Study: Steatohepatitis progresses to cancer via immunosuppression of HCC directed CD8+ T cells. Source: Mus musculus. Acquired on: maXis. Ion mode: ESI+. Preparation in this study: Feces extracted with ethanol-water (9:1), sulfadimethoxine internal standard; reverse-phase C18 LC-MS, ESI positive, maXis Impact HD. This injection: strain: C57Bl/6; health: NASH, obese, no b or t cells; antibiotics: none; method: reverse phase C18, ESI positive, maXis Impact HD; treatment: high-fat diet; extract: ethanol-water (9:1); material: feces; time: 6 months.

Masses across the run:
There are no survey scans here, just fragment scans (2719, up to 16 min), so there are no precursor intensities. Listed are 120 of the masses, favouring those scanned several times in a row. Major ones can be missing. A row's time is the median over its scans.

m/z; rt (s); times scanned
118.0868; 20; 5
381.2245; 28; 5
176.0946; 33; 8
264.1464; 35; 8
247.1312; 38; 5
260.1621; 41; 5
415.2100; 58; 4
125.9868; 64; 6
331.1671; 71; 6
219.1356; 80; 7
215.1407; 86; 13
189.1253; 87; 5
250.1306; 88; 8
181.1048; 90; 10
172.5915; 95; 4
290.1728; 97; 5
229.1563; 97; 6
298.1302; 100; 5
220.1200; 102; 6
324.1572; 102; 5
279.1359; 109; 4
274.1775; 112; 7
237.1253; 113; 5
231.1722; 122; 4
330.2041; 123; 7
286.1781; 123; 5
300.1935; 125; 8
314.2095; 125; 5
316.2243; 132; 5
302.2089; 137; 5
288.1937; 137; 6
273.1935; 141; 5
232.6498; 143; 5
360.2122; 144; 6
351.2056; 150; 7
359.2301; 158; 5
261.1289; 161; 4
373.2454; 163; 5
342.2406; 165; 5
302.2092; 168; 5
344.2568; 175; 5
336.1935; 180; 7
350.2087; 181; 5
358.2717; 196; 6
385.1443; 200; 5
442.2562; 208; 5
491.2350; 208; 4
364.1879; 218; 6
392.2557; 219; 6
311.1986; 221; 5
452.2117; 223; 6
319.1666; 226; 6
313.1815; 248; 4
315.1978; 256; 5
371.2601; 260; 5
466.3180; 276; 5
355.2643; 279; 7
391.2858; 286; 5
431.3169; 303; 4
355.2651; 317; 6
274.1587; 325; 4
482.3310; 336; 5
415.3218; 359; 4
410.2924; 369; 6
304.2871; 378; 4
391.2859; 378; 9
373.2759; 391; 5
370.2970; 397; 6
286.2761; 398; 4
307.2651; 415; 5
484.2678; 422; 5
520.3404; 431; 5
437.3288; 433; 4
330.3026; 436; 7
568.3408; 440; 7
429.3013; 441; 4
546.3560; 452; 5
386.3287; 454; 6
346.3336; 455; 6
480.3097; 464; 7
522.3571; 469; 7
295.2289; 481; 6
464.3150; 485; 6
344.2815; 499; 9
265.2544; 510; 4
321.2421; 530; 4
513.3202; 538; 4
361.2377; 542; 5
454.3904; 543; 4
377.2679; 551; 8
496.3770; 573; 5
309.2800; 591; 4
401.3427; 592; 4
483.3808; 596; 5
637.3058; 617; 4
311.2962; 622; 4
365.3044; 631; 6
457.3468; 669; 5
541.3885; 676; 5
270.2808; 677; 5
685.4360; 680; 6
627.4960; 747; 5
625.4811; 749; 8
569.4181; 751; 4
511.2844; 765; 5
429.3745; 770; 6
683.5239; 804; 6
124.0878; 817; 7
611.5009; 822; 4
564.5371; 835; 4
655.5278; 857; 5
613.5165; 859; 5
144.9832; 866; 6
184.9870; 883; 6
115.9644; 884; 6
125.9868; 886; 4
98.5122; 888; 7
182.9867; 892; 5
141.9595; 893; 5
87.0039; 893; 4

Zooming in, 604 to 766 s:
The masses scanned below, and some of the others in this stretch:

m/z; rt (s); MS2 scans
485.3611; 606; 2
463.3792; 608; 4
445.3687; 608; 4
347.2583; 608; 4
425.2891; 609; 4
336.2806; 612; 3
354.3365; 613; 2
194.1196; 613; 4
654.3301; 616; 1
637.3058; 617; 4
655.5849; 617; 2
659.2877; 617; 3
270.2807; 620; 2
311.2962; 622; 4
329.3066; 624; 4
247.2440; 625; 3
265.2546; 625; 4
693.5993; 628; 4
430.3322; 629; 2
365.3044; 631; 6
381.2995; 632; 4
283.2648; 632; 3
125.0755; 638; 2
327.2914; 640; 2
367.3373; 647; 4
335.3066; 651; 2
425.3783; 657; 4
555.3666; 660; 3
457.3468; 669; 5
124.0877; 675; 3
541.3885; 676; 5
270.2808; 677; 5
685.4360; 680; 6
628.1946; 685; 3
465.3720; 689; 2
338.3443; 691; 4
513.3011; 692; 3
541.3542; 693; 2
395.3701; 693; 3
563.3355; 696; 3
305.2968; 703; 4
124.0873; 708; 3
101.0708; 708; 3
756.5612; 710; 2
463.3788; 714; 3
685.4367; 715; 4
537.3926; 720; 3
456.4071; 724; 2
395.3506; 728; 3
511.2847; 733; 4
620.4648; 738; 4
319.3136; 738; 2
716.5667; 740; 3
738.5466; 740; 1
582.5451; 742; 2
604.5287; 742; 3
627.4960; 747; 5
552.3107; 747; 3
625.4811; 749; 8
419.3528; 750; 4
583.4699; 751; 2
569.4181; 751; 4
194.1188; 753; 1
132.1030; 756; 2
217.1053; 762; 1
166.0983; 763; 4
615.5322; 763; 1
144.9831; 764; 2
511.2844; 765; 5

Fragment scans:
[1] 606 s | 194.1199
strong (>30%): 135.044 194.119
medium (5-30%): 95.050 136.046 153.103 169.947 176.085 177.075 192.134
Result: The ion is C11H16NO2+. A better scan would help confirm this.

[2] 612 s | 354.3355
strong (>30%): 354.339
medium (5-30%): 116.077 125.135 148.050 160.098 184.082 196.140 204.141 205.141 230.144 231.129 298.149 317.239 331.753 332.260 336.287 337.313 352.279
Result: Best ion formula, uncertain: C22H44NO2+. A better scan would help confirm this.

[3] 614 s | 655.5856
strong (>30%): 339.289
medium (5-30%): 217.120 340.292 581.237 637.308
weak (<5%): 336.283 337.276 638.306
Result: The ion is C38H80NaO6+. (p = 0.94)

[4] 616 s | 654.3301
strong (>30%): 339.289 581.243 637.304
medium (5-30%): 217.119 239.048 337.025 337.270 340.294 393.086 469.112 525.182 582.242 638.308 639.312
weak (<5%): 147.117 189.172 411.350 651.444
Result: Best ion formula, uncertain: C33H54NO8P2+. (p = 0.66).
Annotated peaks:
147.117 C11H15+
339.289 C21H39O3+
393.086 C15H23O8P2+
411.350 C25H47O4+
525.182 C25H35O8P2+
581.243 C29H43O8P2+ loss of C4H11N
582.242 C28H42NO8P2+ loss of C5H12
637.304 C33H51O8P2+ loss of NH3
Candidates for C33H50O8P2 [M+NH4]+, with the chance of each:
CC(C)(C)c1ccc(OP2(=O)OCC3(CO2)COP(=O)(Oc2ccc(C(C)(C)C)cc2C(C)(C)C)OC3)c(C(C)(C)C)c1 (0.27)
CC(C)(C)c1cccc(C(C)(C)C)c1OP1(=O)OCC2(CO1)COP(=O)(Oc1c(C(C)(C)C)cccc1C(C)(C)C)OC2 (in silico) (0.03)
none of these (0.70)

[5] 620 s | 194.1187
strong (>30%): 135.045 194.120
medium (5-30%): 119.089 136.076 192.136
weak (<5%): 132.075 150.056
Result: Likely formula C11H15NO2 ([M+H]+, ion C11H16NO2+). (p = 0.90).
Annotated peaks:
135.045 C8H7O2+ loss of C3H9N
136.076 C8H10NO+ loss of C3H6O
150.056 C8H8NO2+ loss of C3H8
194.120 C11H16NO2+ (precursor)
Candidates for C11H15NO2 [M+H]+, with the chance of each:
1,3-Benzodioxolylbutanamine, CCC(N)Cc1ccc2c(c1)OCO2 (0.24)
CC(N)CCc1ccc2cc1OCO2 (0.06)
none of these (0.70)

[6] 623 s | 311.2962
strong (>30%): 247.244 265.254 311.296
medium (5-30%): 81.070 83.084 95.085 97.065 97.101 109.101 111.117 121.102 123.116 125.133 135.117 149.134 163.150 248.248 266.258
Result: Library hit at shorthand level: FA 18:1 ethyl ester | C20H38O2 | [M+H]+.
Annotated peaks:
81.070 C6H9+
83.084 C6H11+
95.085 C7H11+
97.065 C6H9O+
97.101 C7H13+
109.101 C8H13+
111.117 C8H15+
121.102 C9H13+
123.116 C9H15+
125.133 C9H17+
135.117 C10H15+
149.134 C11H17+
163.150 C12H19+
247.244 C18H31+
265.254 C18H33O+ loss of C2H6O
311.296 C20H39O2+ (precursor)

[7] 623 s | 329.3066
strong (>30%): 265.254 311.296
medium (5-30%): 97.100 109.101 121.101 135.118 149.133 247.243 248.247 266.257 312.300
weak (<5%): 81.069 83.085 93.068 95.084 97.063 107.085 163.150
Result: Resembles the [M+H]+ spectrum of Methyl 12-hydroxyoctadecanoate (CCCCCCC(O)CCCCCCCCCCC(=O)OC, m/z 315.2894); the precursor differs by +CH2. Ion C20H41O3+, neutral C20H40O3. Probably one more CH2 (methylated form or homolog); the site is not known. Treat the relationship as a lead only.
Annotated peaks:
81.069 C6H9+
83.085 C6H11+
95.084 C7H11+
97.100 C7H13+
107.085 C8H11+
109.101 C8H13+
121.101 C9H13+
135.118 C10H15+
149.133 C11H17+
163.150 C12H19+
247.243 C18H31+
265.254 C18H33O+
311.296 C20H39O2+ loss of H2O

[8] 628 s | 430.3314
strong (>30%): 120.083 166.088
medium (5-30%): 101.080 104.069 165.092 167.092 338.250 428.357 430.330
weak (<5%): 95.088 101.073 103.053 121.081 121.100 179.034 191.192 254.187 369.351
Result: The ion is C27H44NO3+. (p = 0.94).
Annotated peaks:
95.088 C7H11+
103.053 C8H7+
120.083 C8H10N+
121.100 C9H13+
165.092 C10H13O2+
166.088 C9H12NO2+
430.330 C27H44NO3+ (precursor)

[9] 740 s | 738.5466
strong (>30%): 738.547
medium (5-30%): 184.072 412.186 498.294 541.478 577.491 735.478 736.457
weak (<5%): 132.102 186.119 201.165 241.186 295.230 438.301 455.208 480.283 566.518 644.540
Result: Lipid: PC O-34:5 (C42H76NO7P, [M+H]+).
Annotated peaks:
132.102 C6H14NO2+
184.072 C5H15NO4P+
201.165 C15H21+
295.230 C18H31O3+
412.186 C20H31NO6P+
438.301 C21H45NO6P+
498.294 C26H45NO6P+
566.518 C35H68NO4+
738.547 C42H77NO7P+ (precursor)

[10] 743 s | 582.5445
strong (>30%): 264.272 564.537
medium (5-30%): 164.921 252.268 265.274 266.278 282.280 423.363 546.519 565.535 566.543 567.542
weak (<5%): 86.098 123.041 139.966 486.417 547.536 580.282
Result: A weak lead: Cer 36:1;O3, C36H71NO4, [M+H]+. A better scan would help confirm this. (p = 0.69).
Annotated peaks:
252.268 C17H34N+
264.272 C18H34N+
282.280 C18H36NO+
564.537 C36H70NO3+ loss of H2O

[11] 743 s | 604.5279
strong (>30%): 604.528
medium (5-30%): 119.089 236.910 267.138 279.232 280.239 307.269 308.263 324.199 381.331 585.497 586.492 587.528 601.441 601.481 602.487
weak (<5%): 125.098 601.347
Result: Elutes with scan 10, and together they fit one molecule, C36H71NO4, as [M+H]+ there and [M+Na]+ here. That would make the ion C36H71NNaO4+.

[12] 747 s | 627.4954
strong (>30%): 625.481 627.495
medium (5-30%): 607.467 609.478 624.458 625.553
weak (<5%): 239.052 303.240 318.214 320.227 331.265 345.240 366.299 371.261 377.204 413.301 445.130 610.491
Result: Best ion formula, uncertain: C40H67O5+. A better scan would help confirm this.

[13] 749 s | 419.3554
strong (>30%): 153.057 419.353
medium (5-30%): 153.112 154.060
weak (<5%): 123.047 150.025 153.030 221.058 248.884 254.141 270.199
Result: Best ion formula, uncertain: C27H47O3+. A better scan would help confirm this. (p = 0.84).
Annotated peaks:
153.057 C8H9O3+
419.353 C27H47O3+ (precursor)

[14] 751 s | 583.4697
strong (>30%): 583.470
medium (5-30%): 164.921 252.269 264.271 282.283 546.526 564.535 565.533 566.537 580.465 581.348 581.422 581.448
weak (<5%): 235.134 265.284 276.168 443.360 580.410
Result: Best ion formula, uncertain: C36H64NaO4+. Another ion of the same compound would help confirm this.

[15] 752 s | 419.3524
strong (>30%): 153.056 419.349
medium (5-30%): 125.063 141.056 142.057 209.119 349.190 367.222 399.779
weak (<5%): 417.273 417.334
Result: Likely formula C27H46O3 ([M+H]+, ion C27H47O3+). (p = 0.87).
Annotated peaks:
141.056 C7H9O3+
153.056 C8H9O3+
209.119 C12H17O3+
419.349 C27H47O3+ (precursor)
Candidates for C27H46O3 [M+H]+, with the chance of each:
CCCCCCCCCCCCCCCCCCCCC1=CC(=O)C=C(OC)C1=O (in silico) (0.08)
COc1c(O)cc(O)cc1CCC(C)CCCC(C)CCCC(C)CCC=C(C)C (0.04)
none of these (0.88)

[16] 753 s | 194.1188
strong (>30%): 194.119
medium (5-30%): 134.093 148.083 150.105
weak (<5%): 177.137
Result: Best ion formula, uncertain: C11H16NO2+.

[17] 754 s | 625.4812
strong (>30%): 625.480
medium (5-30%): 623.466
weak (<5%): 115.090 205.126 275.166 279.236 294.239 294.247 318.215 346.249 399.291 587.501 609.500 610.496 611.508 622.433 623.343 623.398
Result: The ion is C38H66NaO5+. Another ion of the same compound would help confirm this.

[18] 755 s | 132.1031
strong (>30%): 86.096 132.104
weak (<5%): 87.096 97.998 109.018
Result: Tentatively Leucine, CC(C)CC(N)C(=O)O or a related isomer (C6H13NO2, [M+H]+). (p = 0.65).
Annotated peaks:
86.096 C5H12N+ loss of CH2O2
132.104 C6H14NO2+ (precursor)

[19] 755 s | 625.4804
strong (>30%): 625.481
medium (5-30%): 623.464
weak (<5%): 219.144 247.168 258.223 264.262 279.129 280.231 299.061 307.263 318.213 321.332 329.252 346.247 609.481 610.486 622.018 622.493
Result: Best ion formula, uncertain: C38H66NaO5+. Another ion of the same compound would help confirm this.

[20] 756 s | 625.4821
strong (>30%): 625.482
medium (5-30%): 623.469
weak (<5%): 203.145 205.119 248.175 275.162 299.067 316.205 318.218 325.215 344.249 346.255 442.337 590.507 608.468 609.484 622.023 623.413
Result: The ion is C38H66NaO5+. Another ion of the same compound would help confirm this.

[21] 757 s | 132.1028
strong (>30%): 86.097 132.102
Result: Tentatively Leucine, CC(C)CC(N)C(=O)O or a related isomer (C6H13NO2, [M+H]+). A better scan would help confirm this. (p = 0.60).
Annotated peaks:
86.097 C5H12N+ loss of CH2O2
132.102 C6H14NO2+ (precursor)

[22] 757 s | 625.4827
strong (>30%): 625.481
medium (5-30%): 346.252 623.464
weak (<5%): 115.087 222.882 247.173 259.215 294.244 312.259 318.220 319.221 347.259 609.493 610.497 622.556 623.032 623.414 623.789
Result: Best ion formula, uncertain: C38H66NaO5+. Another ion of the same compound would help confirm this.

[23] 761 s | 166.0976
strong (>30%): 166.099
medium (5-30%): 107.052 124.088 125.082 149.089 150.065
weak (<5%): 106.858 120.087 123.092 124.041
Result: Best ion formula, uncertain: C8H12N3O+. A better scan would help confirm this.

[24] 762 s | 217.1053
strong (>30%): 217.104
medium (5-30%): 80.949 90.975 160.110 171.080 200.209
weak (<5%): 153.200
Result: Reads as inorganic or metal-containing ion. A better scan would help confirm this. (p = 0.77)

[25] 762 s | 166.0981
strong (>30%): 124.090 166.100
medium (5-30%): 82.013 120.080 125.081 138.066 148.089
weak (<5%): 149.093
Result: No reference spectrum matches. Candidate ion formulas, none certain: C8H12N3O+, score 0.89. The first would be C8H11N3O as [M+H]+. If C8H12N3O+: assigned ions: 148.089 C8H10N3+, 138.066 C6H8N3O+. Losses from the precursor: C2H4 to 138.066.

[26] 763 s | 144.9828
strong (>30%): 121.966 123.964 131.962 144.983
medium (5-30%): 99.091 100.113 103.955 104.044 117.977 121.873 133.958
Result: Reads as inorganic or metal-containing ion. (p = 0.80)

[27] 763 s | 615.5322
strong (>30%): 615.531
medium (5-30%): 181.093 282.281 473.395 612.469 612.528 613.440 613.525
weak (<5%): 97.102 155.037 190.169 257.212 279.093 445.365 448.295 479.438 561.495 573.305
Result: Best ion formula, uncertain: C40H71O4+. A better scan would help confirm this.

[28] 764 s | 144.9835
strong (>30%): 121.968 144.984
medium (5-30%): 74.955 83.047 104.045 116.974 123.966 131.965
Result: Best ion formula, uncertain: C5H2N2NaS+. A better scan would help confirm this. Much of the strong signal is not assigned to this ion.

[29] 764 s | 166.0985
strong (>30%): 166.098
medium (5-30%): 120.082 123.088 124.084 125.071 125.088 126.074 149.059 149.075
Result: The ion is C8H12N3O+. A better scan would help confirm this.

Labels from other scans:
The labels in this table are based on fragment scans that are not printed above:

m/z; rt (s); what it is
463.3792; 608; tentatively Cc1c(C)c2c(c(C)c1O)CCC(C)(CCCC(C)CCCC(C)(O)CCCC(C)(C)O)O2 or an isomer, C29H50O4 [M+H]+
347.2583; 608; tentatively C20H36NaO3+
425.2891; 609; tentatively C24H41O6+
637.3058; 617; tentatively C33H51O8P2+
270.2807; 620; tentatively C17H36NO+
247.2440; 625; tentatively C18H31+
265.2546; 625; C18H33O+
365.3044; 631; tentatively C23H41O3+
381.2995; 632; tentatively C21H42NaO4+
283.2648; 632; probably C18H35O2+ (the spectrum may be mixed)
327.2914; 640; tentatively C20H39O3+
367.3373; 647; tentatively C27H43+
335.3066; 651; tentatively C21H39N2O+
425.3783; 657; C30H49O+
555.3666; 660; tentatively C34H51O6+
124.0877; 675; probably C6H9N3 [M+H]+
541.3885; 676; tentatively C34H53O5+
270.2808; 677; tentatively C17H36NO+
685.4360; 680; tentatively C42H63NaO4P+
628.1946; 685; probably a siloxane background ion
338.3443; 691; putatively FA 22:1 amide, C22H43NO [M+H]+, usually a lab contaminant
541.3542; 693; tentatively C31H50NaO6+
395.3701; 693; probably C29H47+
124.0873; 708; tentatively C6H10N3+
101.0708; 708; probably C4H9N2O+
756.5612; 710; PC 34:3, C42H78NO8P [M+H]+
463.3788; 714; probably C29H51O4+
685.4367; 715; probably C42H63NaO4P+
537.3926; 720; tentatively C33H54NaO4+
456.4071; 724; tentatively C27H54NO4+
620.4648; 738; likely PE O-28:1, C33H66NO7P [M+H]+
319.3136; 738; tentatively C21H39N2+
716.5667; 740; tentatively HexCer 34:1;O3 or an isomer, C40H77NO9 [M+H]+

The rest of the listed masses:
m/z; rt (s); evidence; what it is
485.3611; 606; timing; probably [M+Na]+ of the molecule that gives 463.3792 (C29H50O4)
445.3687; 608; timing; probably [M+H-H2O]+ of the molecule that gives 463.3792 (C29H50O4)
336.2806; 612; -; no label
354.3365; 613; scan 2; tentatively C22H44NO2+
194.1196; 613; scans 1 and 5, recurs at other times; probably C11H15NO2 [M+H]+ (perhaps background, or a peak's tail)
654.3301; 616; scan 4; tentatively C33H54NO8P2+
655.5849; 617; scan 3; C38H80NaO6+
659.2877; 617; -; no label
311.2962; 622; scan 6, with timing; putatively FA 18:1 ethyl ester, C20H38O2 [M+H]+, though it may just be [M+H-H2O]+ of the molecule that gives 329.3066 (C20H40O3)
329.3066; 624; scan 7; probably C20H40O3 [M+H]+
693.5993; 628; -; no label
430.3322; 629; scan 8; C27H44NO3+
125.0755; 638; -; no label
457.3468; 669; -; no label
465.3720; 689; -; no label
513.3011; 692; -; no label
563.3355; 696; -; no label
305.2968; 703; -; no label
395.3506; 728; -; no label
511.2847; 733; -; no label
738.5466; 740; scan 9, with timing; PC O-34:5, C42H76NO7P [M+H]+, though it may just be [M+Na]+ of the molecule that gives 716.5667 (tentatively HexCer 34:1;O3 or an isomer)
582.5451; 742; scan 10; tentatively Cer 36:1;O3, C36H71NO4 [M+H]+
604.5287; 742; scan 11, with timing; probably [M+Na]+ of the molecule that gives 582.5451 (tentatively Cer 36:1;O3)
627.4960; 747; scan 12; tentatively C40H67O5+
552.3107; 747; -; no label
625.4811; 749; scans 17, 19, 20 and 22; probably C38H66NaO5+
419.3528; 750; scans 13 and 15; probably C27H46O3 [M+H]+
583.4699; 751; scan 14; tentatively C36H64NaO4+
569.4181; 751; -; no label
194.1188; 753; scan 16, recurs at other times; tentatively C11H16NO2+ (perhaps background, or a peak's tail)
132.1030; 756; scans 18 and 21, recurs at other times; tentatively Leucine or an isomer, C6H13NO2 [M+H]+ (perhaps background, or a peak's tail)
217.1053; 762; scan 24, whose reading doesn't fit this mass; no label
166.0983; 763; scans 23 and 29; tentatively C8H12N3O+
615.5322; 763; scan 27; tentatively C40H71O4+
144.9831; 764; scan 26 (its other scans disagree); probably an inorganic or metal-containing ion
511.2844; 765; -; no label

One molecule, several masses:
- At 608 s, 3 masses probably come from one molecule, tentatively Cc1c(C)c2c(c(C)c1O)CCC(C)(CCCC(C)CCCC(C)(O)CCCC(C)(C)O)O2 or an isomer (C29H50O4): 463.3792 [M+H]+, 485.3611 [M+Na]+ and 445.3687 [M+H-H2O]+.
- At 742 s, 2 masses probably come from one molecule, tentatively Cer 36:1;O3 (C36H71NO4): 582.5451 [M+H]+ and 604.5287 [M+Na]+.